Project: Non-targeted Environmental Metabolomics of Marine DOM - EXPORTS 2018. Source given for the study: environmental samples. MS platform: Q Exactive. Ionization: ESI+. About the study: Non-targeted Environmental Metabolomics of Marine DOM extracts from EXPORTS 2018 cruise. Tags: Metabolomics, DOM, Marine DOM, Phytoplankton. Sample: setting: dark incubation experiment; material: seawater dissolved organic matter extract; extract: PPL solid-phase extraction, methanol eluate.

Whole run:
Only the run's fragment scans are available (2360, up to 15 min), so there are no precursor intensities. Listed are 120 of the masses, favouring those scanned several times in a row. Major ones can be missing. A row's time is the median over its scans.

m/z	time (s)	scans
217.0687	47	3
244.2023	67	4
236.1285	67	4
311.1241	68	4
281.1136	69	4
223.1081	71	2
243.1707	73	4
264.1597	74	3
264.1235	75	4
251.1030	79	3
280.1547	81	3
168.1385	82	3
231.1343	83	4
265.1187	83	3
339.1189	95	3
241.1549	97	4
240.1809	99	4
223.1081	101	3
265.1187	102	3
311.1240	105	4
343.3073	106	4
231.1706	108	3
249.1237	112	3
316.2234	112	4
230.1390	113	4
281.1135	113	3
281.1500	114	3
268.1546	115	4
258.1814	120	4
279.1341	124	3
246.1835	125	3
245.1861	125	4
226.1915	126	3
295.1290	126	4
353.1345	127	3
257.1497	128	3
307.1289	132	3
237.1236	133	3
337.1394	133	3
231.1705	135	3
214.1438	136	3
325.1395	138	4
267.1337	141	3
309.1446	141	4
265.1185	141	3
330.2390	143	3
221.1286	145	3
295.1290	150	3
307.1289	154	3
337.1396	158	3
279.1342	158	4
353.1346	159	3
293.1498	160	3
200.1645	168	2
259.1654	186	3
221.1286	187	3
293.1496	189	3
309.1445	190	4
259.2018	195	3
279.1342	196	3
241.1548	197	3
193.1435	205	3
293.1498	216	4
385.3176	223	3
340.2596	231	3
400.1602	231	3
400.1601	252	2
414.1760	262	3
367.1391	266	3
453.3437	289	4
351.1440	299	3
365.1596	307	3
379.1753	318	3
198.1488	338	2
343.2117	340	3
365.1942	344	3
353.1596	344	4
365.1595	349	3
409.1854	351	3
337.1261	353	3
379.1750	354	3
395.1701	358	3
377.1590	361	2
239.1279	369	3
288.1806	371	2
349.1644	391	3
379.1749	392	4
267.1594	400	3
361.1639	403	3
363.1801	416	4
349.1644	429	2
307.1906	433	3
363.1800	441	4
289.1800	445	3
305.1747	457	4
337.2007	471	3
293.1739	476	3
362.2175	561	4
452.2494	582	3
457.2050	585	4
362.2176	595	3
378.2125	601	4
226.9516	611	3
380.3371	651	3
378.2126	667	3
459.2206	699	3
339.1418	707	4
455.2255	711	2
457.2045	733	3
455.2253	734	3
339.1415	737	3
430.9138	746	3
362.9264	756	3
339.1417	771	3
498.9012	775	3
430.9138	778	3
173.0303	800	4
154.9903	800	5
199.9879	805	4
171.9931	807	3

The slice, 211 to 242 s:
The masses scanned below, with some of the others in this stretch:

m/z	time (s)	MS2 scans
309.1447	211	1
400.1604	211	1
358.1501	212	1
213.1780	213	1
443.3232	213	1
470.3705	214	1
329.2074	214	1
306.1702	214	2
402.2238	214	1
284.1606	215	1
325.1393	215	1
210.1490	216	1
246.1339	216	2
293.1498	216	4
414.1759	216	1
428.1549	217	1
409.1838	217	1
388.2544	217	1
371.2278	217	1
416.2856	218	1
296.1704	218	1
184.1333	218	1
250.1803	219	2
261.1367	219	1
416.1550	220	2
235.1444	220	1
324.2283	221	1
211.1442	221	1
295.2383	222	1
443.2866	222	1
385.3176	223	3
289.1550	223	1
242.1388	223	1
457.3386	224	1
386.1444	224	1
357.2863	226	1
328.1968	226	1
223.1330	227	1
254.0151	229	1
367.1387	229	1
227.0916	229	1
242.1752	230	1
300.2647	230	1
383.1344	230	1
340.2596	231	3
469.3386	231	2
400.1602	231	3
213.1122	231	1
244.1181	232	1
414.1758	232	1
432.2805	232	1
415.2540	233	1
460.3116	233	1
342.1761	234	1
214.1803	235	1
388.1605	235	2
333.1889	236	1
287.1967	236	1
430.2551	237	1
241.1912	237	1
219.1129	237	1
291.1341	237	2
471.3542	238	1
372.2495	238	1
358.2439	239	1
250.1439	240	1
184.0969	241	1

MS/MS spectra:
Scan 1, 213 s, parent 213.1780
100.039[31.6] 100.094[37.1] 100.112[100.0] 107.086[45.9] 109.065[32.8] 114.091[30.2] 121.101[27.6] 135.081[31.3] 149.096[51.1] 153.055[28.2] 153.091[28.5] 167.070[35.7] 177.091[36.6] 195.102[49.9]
Not annotated.

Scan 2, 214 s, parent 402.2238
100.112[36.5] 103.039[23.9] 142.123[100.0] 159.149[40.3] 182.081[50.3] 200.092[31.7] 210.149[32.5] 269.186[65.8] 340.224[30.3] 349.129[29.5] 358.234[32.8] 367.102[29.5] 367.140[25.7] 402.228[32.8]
Tentative composition C18H32N3O7+. (p = 0.60).
Annotated peaks: 402.228 = precursor; 358.234 = C17H32N3O5+; 340.224 = C17H30N3O4+; 269.186 = C14H25N2O3+; 210.149 = C12H20NO2+; 200.092 = C9H14NO4+; 182.081 = C9H12NO3+; 159.149 = C8H19N2O+; 142.123 = C8H16NO+; 103.039 = C4H7O3+; 100.112 = C6H14N+

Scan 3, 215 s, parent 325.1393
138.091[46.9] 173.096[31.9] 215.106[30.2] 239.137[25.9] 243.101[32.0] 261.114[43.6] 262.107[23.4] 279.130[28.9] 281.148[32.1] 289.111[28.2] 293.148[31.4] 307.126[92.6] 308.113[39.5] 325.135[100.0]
Tentative composition C15H21N2O6+. (p = 0.65).
Annotated peaks: 308.113 = C15H18NO6+; 262.107 = C14H16NO4+; 215.106 = C14H15O2+; 173.096 = C12H13O+; 138.091 = C8H12NO+

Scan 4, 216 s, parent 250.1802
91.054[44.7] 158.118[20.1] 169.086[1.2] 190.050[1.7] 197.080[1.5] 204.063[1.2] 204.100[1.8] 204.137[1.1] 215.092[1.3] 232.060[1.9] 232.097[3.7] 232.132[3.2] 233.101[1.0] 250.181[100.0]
Ion C15H24NO2+, likely [M+H]+ of C15H23NO2; structure open. A better scan would help confirm this. (p = 0.75).
Annotated peaks: 250.181 = precursor; 158.118 = C8H16NO2+; 91.054 = C7H7+

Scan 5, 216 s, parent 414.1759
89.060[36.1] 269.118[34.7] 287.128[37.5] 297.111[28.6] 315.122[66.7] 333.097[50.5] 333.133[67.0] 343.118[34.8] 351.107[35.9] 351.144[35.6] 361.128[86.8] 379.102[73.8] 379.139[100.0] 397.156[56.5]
Neutral losses: H2O + NH3 to 379.139. Fragments with one fitting formula: 89.060 C4H9O2+. Commonly read as 89.060 (polyethylene glycol unit), though other structures fit.

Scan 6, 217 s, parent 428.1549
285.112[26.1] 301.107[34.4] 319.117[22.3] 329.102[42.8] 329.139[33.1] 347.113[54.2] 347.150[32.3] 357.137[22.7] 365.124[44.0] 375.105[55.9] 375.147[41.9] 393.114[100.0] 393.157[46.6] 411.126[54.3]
Ion C19H26NO10+, likely [M+NH4]+ of C19H22O10; structure open. (p = 0.88).
Annotated peaks: 365.124 = C18H21O8+; 347.113 = C18H19O7+; 329.102 = C18H17O6+; 301.107 = C17H17O5+; 285.112 = C17H17O4+

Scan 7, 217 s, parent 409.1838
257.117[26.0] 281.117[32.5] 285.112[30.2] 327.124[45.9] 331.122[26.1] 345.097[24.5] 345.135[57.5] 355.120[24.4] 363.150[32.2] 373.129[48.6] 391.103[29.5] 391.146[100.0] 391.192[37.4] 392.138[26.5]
The ion is C16H34KO9+. Another ion of the same compound would help confirm this.

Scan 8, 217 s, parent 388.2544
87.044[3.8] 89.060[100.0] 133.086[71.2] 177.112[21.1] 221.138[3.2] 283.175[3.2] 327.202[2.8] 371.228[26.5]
[M+NH4]+ of C16H34O9: Octaethylene glycol, OCCOCCOCCOCCOCCOCCOCCOCCO. (p = 0.91). Class: Organooxygen compounds.
Annotated peaks: 371.228 = C16H35O9+; 177.112 = C8H17O4+; 133.086 = C6H13O3+; 89.060 = C4H9O2+
Structure candidates for C16H34O9 [M+NH4]+, most likely first: Octaethylene glycol, OCCOCCOCCOCCOCCOCCOCCOCCO 0.91; not listed 0.09

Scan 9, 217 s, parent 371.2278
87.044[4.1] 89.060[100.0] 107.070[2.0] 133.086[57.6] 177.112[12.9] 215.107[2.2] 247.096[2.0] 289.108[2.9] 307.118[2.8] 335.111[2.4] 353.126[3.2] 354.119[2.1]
Appears at about the same time as scan 8, and together they fit one molecule, C16H34O9, as [M+NH4]+ there and [M+H]+ here. [M+H]+ of C16H34O9; best candidate, uncertain: Octaethylene glycol, OCCOCCOCCOCCOCCOCCOCCOCCO. (p = 0.64).
Annotated peaks: 177.112 = C8H17O4+; 133.086 = C6H13O3+; 89.060 = C4H9O2+; 87.044 = C4H7O2+
Structure candidates for C16H34O9 [M+H]+, most likely first: Octaethylene glycol, OCCOCCOCCOCCOCCOCCOCCOCCO 0.64; not listed 0.36

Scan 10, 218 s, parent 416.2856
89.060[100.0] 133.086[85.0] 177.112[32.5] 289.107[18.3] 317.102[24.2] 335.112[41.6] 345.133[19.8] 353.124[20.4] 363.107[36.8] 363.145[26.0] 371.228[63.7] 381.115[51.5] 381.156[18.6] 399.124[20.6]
Tentative composition C18H42NO9+. A better scan would help confirm this. Much of the strong signal is not assigned to this ion.

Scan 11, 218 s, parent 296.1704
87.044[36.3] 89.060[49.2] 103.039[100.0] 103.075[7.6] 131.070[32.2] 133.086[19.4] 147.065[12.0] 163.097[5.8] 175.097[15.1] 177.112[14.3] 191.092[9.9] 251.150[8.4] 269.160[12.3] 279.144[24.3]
[M+NH4]+ of C12H22O7; best candidate, uncertain: 1,4,7,10,13,16-hexaoxacyclooctadecan-2-one, O=C1COCCOCCOCCOCCOCCO1. (p = 0.66).
Annotated peaks: 279.144 = C12H23O7+; 269.160 = C11H25O7+; 251.150 = C11H23O6+; 191.092 = C8H15O5+; 177.112 = C8H17O4+; 175.097 = C8H15O4+; 163.097 = C7H15O4+; 147.065 = C6H11O4+; 133.086 = C6H13O3+; 131.070 = C6H11O3+; 103.075 = C5H11O2+; 103.039 = C4H7O3+; 89.060 = C4H9O2+; 87.044 = C4H7O2+
Structure candidates for C12H22O7 [M+NH4]+, most likely first: 1,4,7,10,13,16-hexaoxacyclooctadecan-2-one, O=C1COCCOCCOCCOCCOCCO1 0.66; not listed 0.34

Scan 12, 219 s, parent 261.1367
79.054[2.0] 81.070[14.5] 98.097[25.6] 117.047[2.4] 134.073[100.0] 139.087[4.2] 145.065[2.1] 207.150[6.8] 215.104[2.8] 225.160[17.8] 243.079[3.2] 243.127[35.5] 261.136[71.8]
Tentative composition C12H22ClN2O2+. (p = 0.68).
Annotated peaks: 261.136 = precursor; 243.127 = C12H20ClN2O+; 225.160 = C12H21N2O2+; 207.150 = C12H19N2O+; 139.087 = C7H11N2O+; 134.073 = C6H13ClN+; 98.097 = C6H12N+; 81.070 = C6H9+

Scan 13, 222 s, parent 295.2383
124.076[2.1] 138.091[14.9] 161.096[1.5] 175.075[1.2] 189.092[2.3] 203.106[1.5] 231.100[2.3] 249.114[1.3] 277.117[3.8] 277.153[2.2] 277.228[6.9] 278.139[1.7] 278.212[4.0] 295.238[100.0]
Tentative composition C17H31N2O2+. (p = 0.75).
Annotated peaks: 295.238 = precursor; 278.212 = C17H28NO2+; 277.228 = C17H29N2O+; 161.096 = C11H13O+; 138.091 = C8H12NO+; 124.076 = C7H10NO+

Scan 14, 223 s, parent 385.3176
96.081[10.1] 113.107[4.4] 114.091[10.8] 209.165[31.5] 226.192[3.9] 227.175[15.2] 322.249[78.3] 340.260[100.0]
Neutral losses: C2H7N to 340.260. Tentative formulas, best first: C20H41N4O3+, score 0.81. If right, neutral C20H40N4O3, [M+H]+. If C20H41N4O3+: peaks explained: 340.260 C18H34N3O3+, 322.249 C18H32N3O2+, 227.175 C12H23N2O2+, 209.165 C12H21N2O+, 114.091 C6H12NO+, 113.107 C6H13N2+, 96.081 C6H10N+.

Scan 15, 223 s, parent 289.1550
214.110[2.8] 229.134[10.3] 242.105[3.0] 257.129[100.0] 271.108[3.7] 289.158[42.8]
[M+H]+ of C16H20N2O3; best candidate, uncertain: COC(=O)c1ccc(C)cc1C1=NC(C)(C(C)C)C(=O)N1. (p = 0.62).
Annotated peaks: 289.158 = precursor; 257.129 = C15H17N2O2+; 229.134 = C14H17N2O+
Structure candidates for C16H20N2O3 [M+H]+, most likely first: COC(=O)c1ccc(C)cc1C1=NC(C)(C(C)C)C(=O)N1 0.62; Imazamethabenz methyl (meta), COC(=O)c1cc(C)ccc1C1=NC(C)(C(C)C)C(=O)N1 0.16; Rollipyrrole, C=CC1=C(C)C(=O)NC1(C=C1NC(=O)C(CC)=C1C)OC 0.06; CCC1=C(C)C(=O)NC1=Cc1[nH]c(C)c(C(=O)OC)c1C 0.04; not listed 0.12

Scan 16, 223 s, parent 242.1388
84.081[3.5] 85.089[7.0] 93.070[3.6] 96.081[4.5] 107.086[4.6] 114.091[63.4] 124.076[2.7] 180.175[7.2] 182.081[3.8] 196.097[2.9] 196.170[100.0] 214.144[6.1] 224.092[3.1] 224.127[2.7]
Tentative composition C12H20NO4+.

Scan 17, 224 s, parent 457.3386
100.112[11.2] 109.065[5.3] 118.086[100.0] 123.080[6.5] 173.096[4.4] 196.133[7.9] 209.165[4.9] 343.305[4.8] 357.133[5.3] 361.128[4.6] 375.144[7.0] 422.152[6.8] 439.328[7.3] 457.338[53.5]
Ion C23H45N4O5+, likely [M+H]+ of C23H44N4O5; structure open. A better scan would help confirm this. (p = 0.90).
Annotated peaks: 457.338 = precursor; 439.328 = C23H43N4O4+; 209.165 = C12H21N2O+; 196.133 = C11H18NO2+; 173.096 = C12H13O+; 118.086 = C5H12NO2+; 109.065 = C7H9O+; 100.112 = C6H14N+

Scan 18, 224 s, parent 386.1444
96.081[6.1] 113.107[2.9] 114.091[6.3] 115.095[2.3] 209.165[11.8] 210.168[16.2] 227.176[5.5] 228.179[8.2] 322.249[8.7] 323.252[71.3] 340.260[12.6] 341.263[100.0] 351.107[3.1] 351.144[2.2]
Ion C17H24NO9+, likely [M+NH4]+ of C17H20O9; structure open. Much of the strong signal is not assigned to this ion.

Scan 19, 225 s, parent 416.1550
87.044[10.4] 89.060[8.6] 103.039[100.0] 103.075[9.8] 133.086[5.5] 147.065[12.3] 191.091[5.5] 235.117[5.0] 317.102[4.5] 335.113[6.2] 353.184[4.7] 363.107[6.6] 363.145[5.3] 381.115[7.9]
Ion C18H26NO10+, likely [M+NH4]+ of C18H22O10; structure open. (p = 0.87).
Annotated peaks: 363.107 = C18H19O8+; 335.113 = C17H19O7+; 317.102 = C17H17O6+; 235.117 = C10H19O6+; 191.091 = C8H15O5+; 147.065 = C6H11O4+; 133.086 = C6H13O3+; 103.075 = C5H11O2+; 103.039 = C4H7O3+; 89.060 = C4H9O2+; 87.044 = C4H7O2+

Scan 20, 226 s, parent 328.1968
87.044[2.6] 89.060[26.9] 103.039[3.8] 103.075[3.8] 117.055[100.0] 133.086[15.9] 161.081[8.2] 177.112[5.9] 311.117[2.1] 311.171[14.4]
Likely COC(=O)COCCOCCOCCOCCOCCO (C13H26O8, [M+NH4]+). (p = 0.73).
Annotated peaks: 311.171 = C13H27O8+; 177.112 = C8H17O4+; 161.081 = C7H13O4+; 133.086 = C6H13O3+; 117.055 = C5H9O3+; 89.060 = C4H9O2+
Structure candidates for C13H26O8 [M+NH4]+, most likely first: COC(=O)COCCOCCOCCOCCOCCO 0.73; not listed 0.27

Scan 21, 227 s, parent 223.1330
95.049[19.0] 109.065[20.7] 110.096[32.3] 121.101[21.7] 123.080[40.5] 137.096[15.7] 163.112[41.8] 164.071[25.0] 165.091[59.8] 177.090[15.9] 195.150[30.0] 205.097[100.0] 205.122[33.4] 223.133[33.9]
The ion is C13H19O3+. (p = 0.99).
Annotated peaks: 223.133 = precursor; 205.122 = C13H17O2+; 165.091 = C10H13O2+; 163.112 = C11H15O+; 137.096 = C9H13O+; 121.101 = C9H13+; 109.065 = C7H9O+; 95.049 = C6H7O+

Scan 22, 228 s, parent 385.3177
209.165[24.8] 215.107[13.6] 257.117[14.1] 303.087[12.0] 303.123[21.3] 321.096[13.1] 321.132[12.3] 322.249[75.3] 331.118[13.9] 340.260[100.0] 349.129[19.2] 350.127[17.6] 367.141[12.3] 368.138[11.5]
Neutral losses: C2H7N to 340.260.

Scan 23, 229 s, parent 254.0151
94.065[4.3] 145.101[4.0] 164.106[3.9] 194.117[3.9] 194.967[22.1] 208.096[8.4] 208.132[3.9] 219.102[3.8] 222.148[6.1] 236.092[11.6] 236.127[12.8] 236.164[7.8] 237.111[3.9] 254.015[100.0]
Unassigned.

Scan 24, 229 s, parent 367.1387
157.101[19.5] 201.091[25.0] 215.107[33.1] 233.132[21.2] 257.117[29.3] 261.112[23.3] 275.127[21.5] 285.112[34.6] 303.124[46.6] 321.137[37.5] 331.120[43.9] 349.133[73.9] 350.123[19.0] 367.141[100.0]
Neutral losses: CH2O2 + H2O to 303.124. Fragments with one fitting formula: 157.101 C12H13+.

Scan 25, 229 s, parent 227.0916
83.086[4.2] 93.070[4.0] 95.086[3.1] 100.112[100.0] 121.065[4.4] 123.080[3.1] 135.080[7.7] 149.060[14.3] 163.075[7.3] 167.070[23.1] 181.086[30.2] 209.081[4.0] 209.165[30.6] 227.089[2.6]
Ion C11H15O5+, likely [M+H]+ of C11H14O5; structure open. Much of the strong signal is not assigned to this ion.

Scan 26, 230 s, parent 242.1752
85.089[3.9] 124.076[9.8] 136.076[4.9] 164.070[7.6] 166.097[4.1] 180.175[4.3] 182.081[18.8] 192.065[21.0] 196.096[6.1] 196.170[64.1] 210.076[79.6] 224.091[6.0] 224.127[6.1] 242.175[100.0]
Ion C13H24NO3+, likely [M+H]+ of C13H23NO3; structure open.

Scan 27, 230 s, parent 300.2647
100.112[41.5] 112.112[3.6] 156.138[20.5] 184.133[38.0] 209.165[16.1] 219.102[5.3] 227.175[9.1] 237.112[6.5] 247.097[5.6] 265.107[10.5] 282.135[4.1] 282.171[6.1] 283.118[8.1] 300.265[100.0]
Ion C16H34N3O2+, likely [M+H]+ of C16H33N3O2; structure open. A better scan would help confirm this. (p = 0.92).
Annotated peaks: 300.265 = precursor; 227.175 = C12H23N2O2+; 184.133 = C10H18NO2+; 156.138 = C9H18NO+; 112.112 = C7H14N+; 100.112 = C6H14N+
Structure candidates for C16H33N3O2 [M+H]+, most likely first: CCCCNC(=O)CCCCC(=O)NCCCCCCN (in silico) 0.16; not listed 0.84

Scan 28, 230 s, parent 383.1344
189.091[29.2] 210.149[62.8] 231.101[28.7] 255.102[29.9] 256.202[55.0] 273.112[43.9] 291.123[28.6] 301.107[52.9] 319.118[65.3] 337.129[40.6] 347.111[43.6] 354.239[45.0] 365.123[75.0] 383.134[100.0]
Ion C18H23O9+, likely [M+H]+ of C18H22O9; structure open. (p = 0.84).
Annotated peaks: 383.134 = precursor; 365.123 = C18H21O8+; 337.129 = C17H21O7+; 319.118 = C17H19O6+; 301.107 = C17H17O5+; 291.123 = C16H19O5+; 273.112 = C16H17O4+; 255.102 = C16H15O3+; 231.101 = C14H15O3+; 189.091 = C12H13O2+

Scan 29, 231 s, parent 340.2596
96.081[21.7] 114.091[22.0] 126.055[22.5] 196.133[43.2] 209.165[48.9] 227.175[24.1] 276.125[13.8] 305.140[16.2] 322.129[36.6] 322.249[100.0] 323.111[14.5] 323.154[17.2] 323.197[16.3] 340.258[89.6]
[M+H]+ of C18H33N3O3; best candidate, uncertain: O=C1CCCCCNC(=O)CCCCCNC(=O)CCCCCN1. (p = 0.64). Class: Lactams.
Annotated peaks: 340.258 = precursor; 322.249 = C18H32N3O2+; 227.175 = C12H23N2O2+; 209.165 = C12H21N2O+; 196.133 = C11H18NO2+; 126.055 = C6H8NO2+; 114.091 = C6H12NO+; 96.081 = C6H10N+
Structure candidates, most likely first: O=C1CCCCCNC(=O)CCCCCNC(=O)CCCCCN1 as [M+H]+ 0.64; 6-[6-(6-aminohexanoylamino)hexanoylamino]hexanoic acid, NCCCCCC(=O)NCCCCCC(=O)NCCCCCC(=O)O as [M+H-H2O]+ 0.03; not listed 0.33

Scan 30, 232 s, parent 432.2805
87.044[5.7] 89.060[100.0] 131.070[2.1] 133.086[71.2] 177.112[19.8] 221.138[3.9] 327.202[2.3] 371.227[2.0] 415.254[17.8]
Likely Nonaethylene glycol, OCCOCCOCCOCCOCCOCCOCCOCCOCCO (C18H38O10, [M+NH4]+). (p = 0.88). Class: Organooxygen compounds.
Annotated peaks: 415.254 = C18H39O10+; 177.112 = C8H17O4+; 133.086 = C6H13O3+; 89.060 = C4H9O2+; 87.044 = C4H7O2+
Structure candidates for C18H38O10 [M+NH4]+, most likely first: Nonaethylene glycol, OCCOCCOCCOCCOCCOCCOCCOCCOCCO 0.88; not listed 0.12

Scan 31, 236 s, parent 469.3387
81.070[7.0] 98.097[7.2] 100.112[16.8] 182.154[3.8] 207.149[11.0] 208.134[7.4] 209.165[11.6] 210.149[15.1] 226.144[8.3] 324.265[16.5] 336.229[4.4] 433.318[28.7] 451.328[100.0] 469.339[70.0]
Ion C24H45N4O5+, likely [M+H]+ of C24H44N4O5; structure open. (p = 0.95). Class: Lactams.
Annotated peaks: 469.339 = precursor; 451.328 = C24H43N4O4+; 433.318 = C24H41N4O3+; 336.229 = C18H30N3O3+; 324.265 = C18H34N3O2+; 226.144 = C12H20NO3+; 210.149 = C12H20NO2+; 209.165 = C12H21N2O+; 208.134 = C12H18NO2+; 207.149 = C12H19N2O+; 100.112 = C6H14N+; 98.097 = C6H12N+; 81.070 = C6H9+

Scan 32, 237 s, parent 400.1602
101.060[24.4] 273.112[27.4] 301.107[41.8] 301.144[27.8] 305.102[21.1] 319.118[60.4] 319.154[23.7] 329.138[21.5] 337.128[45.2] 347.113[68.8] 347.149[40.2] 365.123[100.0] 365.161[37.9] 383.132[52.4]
Elutes with scan 28, and together they fit one molecule, C18H22O9, as [M+H]+ there and [M+NH4]+ here. That would make the ion C18H26NO9+.
Annotated peaks: 365.123 = C18H21O8+; 347.113 = C18H19O7+; 337.128 = C17H21O7+; 319.118 = C17H19O6+; 305.102 = C16H17O6+; 301.107 = C17H17O5+; 273.112 = C16H17O4+; 101.060 = C5H9O2+

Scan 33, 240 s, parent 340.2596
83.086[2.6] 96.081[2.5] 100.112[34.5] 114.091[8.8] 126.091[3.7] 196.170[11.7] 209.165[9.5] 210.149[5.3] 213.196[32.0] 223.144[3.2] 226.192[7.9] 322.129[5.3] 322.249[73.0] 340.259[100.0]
Ion C18H34N3O3+, likely [M+H]+ of C18H33N3O3; structure open. (p = 0.92). Class: Lactams.
Annotated peaks: 340.259 = precursor; 322.249 = C18H32N3O2+; 226.192 = C12H24N3O+; 223.144 = C12H19N2O2+; 213.196 = C12H25N2O+; 210.149 = C12H20NO2+; 209.165 = C12H21N2O+; 196.170 = C12H22NO+; 126.091 = C7H12NO+; 114.091 = C6H12NO+; 100.112 = C6H14N+
Structure candidates for C18H33N3O3 [M+H]+, most likely first: O=C1CCCCCNC(=O)CCCCC(=O)NCCCCCCN1 (in silico) 0.17; O=C1CCCCCNC(=O)CCCCCNC(=O)CCCCCN1 0.12; not listed 0.71

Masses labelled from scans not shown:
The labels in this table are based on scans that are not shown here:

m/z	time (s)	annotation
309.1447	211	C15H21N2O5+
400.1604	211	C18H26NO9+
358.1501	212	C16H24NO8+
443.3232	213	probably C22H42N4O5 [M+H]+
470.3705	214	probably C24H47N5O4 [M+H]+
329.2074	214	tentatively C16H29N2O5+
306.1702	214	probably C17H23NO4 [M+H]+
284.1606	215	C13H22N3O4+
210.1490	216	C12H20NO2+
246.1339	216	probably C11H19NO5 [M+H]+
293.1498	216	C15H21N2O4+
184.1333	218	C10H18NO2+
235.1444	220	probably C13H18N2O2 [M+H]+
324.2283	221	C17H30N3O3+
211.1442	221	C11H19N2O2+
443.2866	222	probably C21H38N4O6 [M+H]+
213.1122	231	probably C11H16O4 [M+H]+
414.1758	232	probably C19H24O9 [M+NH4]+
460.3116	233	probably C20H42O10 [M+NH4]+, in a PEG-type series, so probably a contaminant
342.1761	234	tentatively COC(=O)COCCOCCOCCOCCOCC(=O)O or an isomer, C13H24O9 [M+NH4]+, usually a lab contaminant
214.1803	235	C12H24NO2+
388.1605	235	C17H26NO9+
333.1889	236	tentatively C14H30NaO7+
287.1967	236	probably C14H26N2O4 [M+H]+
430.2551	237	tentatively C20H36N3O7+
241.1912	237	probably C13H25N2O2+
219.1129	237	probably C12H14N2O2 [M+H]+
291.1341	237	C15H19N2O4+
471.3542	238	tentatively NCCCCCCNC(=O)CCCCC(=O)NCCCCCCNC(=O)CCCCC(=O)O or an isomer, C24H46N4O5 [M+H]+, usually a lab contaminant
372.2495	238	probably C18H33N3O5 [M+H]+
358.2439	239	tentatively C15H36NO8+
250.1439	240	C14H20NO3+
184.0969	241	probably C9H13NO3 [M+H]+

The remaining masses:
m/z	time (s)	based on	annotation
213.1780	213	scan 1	not assigned
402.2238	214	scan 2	tentatively C18H32N3O7+
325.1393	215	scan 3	tentatively C15H21N2O6+
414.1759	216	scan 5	not assigned
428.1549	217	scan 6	probably C19H22O10 [M+NH4]+
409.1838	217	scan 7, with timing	probably [M+K]+ of the molecule that gives 388.2544 (Octaethylene glycol), usually a lab contaminant
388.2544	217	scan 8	Octaethylene glycol, C16H34O9 [M+NH4]+, usually a lab contaminant
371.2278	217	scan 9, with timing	probably [M+H]+ of the molecule that gives 388.2544 (Octaethylene glycol), usually a lab contaminant
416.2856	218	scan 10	tentatively C18H42NO9+ (the spectrum may be mixed), in a PEG-type series, so probably a contaminant
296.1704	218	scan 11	tentatively 1,4,7,10,13,16-hexaoxacyclooctadecan-2-one, C12H22O7 [M+NH4]+, usually a lab contaminant
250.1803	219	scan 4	probably C15H23NO2 [M+H]+
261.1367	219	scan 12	tentatively C12H22ClN2O2+
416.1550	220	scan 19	probably C18H22O10 [M+NH4]+
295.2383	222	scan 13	tentatively C17H31N2O2+
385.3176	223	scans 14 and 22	not assigned
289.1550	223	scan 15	tentatively COC(=O)c1ccc(C)cc1C1=NC(C)(C(C)C)C(=O)N1, C16H20N2O3 [M+H]+
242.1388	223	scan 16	tentatively C12H20NO4+
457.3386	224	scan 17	probably C23H44N4O5 [M+H]+
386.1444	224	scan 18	probably C17H20O9 [M+NH4]+ (the spectrum may be mixed)
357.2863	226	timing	probably [M+NH4]+ of the molecule that gives 340.2596 (tentatively O=C1CCCCCNC(=O)CCCCCNC(=O)CCCCCN1), usually a lab contaminant
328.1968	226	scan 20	likely COC(=O)COCCOCCOCCOCCOCCO, C13H26O8 [M+NH4]+, usually a lab contaminant
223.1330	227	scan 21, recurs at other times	C13H19O3+ (perhaps background, or a peak's tail)
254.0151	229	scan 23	not assigned
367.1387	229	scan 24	not assigned
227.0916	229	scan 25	probably C11H14O5 [M+H]+ (the spectrum may be mixed)
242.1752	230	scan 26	probably C13H23NO3 [M+H]+
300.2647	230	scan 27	probably C16H33N3O2 [M+H]+
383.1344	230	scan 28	probably C18H22O9 [M+H]+
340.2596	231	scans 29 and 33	tentatively O=C1CCCCCNC(=O)CCCCCNC(=O)CCCCCN1, C18H33N3O3 [M+H]+, usually a lab contaminant
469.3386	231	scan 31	probably C24H44N4O5 [M+H]+
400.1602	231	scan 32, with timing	probably [M+NH4]+ of the molecule that gives 383.1344 (C18H22O9)
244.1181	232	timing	probably [M+NH4]+ of the molecule that gives 227.0916 (C11H14O5)
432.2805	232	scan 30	likely Nonaethylene glycol, C18H38O10 [M+NH4]+, usually a lab contaminant
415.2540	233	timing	probably [M+H]+ of the molecule that gives 432.2805 (likely Nonaethylene glycol), usually a lab contaminant

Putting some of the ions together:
- At 217 s, 3 masses probably come from one molecule, Octaethylene glycol (C16H34O9), usually a lab contaminant: 388.2544 [M+NH4]+, 371.2278 [M+H]+ and 409.1838 [M+K]+.
- At 229 s, 2 masses probably come from one molecule, C11H14O5: 227.0916 [M+H]+ and 244.1181 [M+NH4]+.
- At 230 s, 2 masses probably come from one molecule, C18H22O9: 383.1344 [M+H]+ and 400.1602 [M+NH4]+.
- At 231 s, 2 masses probably come from one molecule, tentatively O=C1CCCCCNC(=O)CCCCCNC(=O)CCCCCN1 (C18H33N3O3), usually a lab contaminant: 340.2596 [M+H]+ and 357.2863 [M+NH4]+.
- At 232 s, 2 masses probably come from one molecule, likely Nonaethylene glycol (C18H38O10), usually a lab contaminant: 432.2805 [M+NH4]+ and 415.2540 [M+H]+.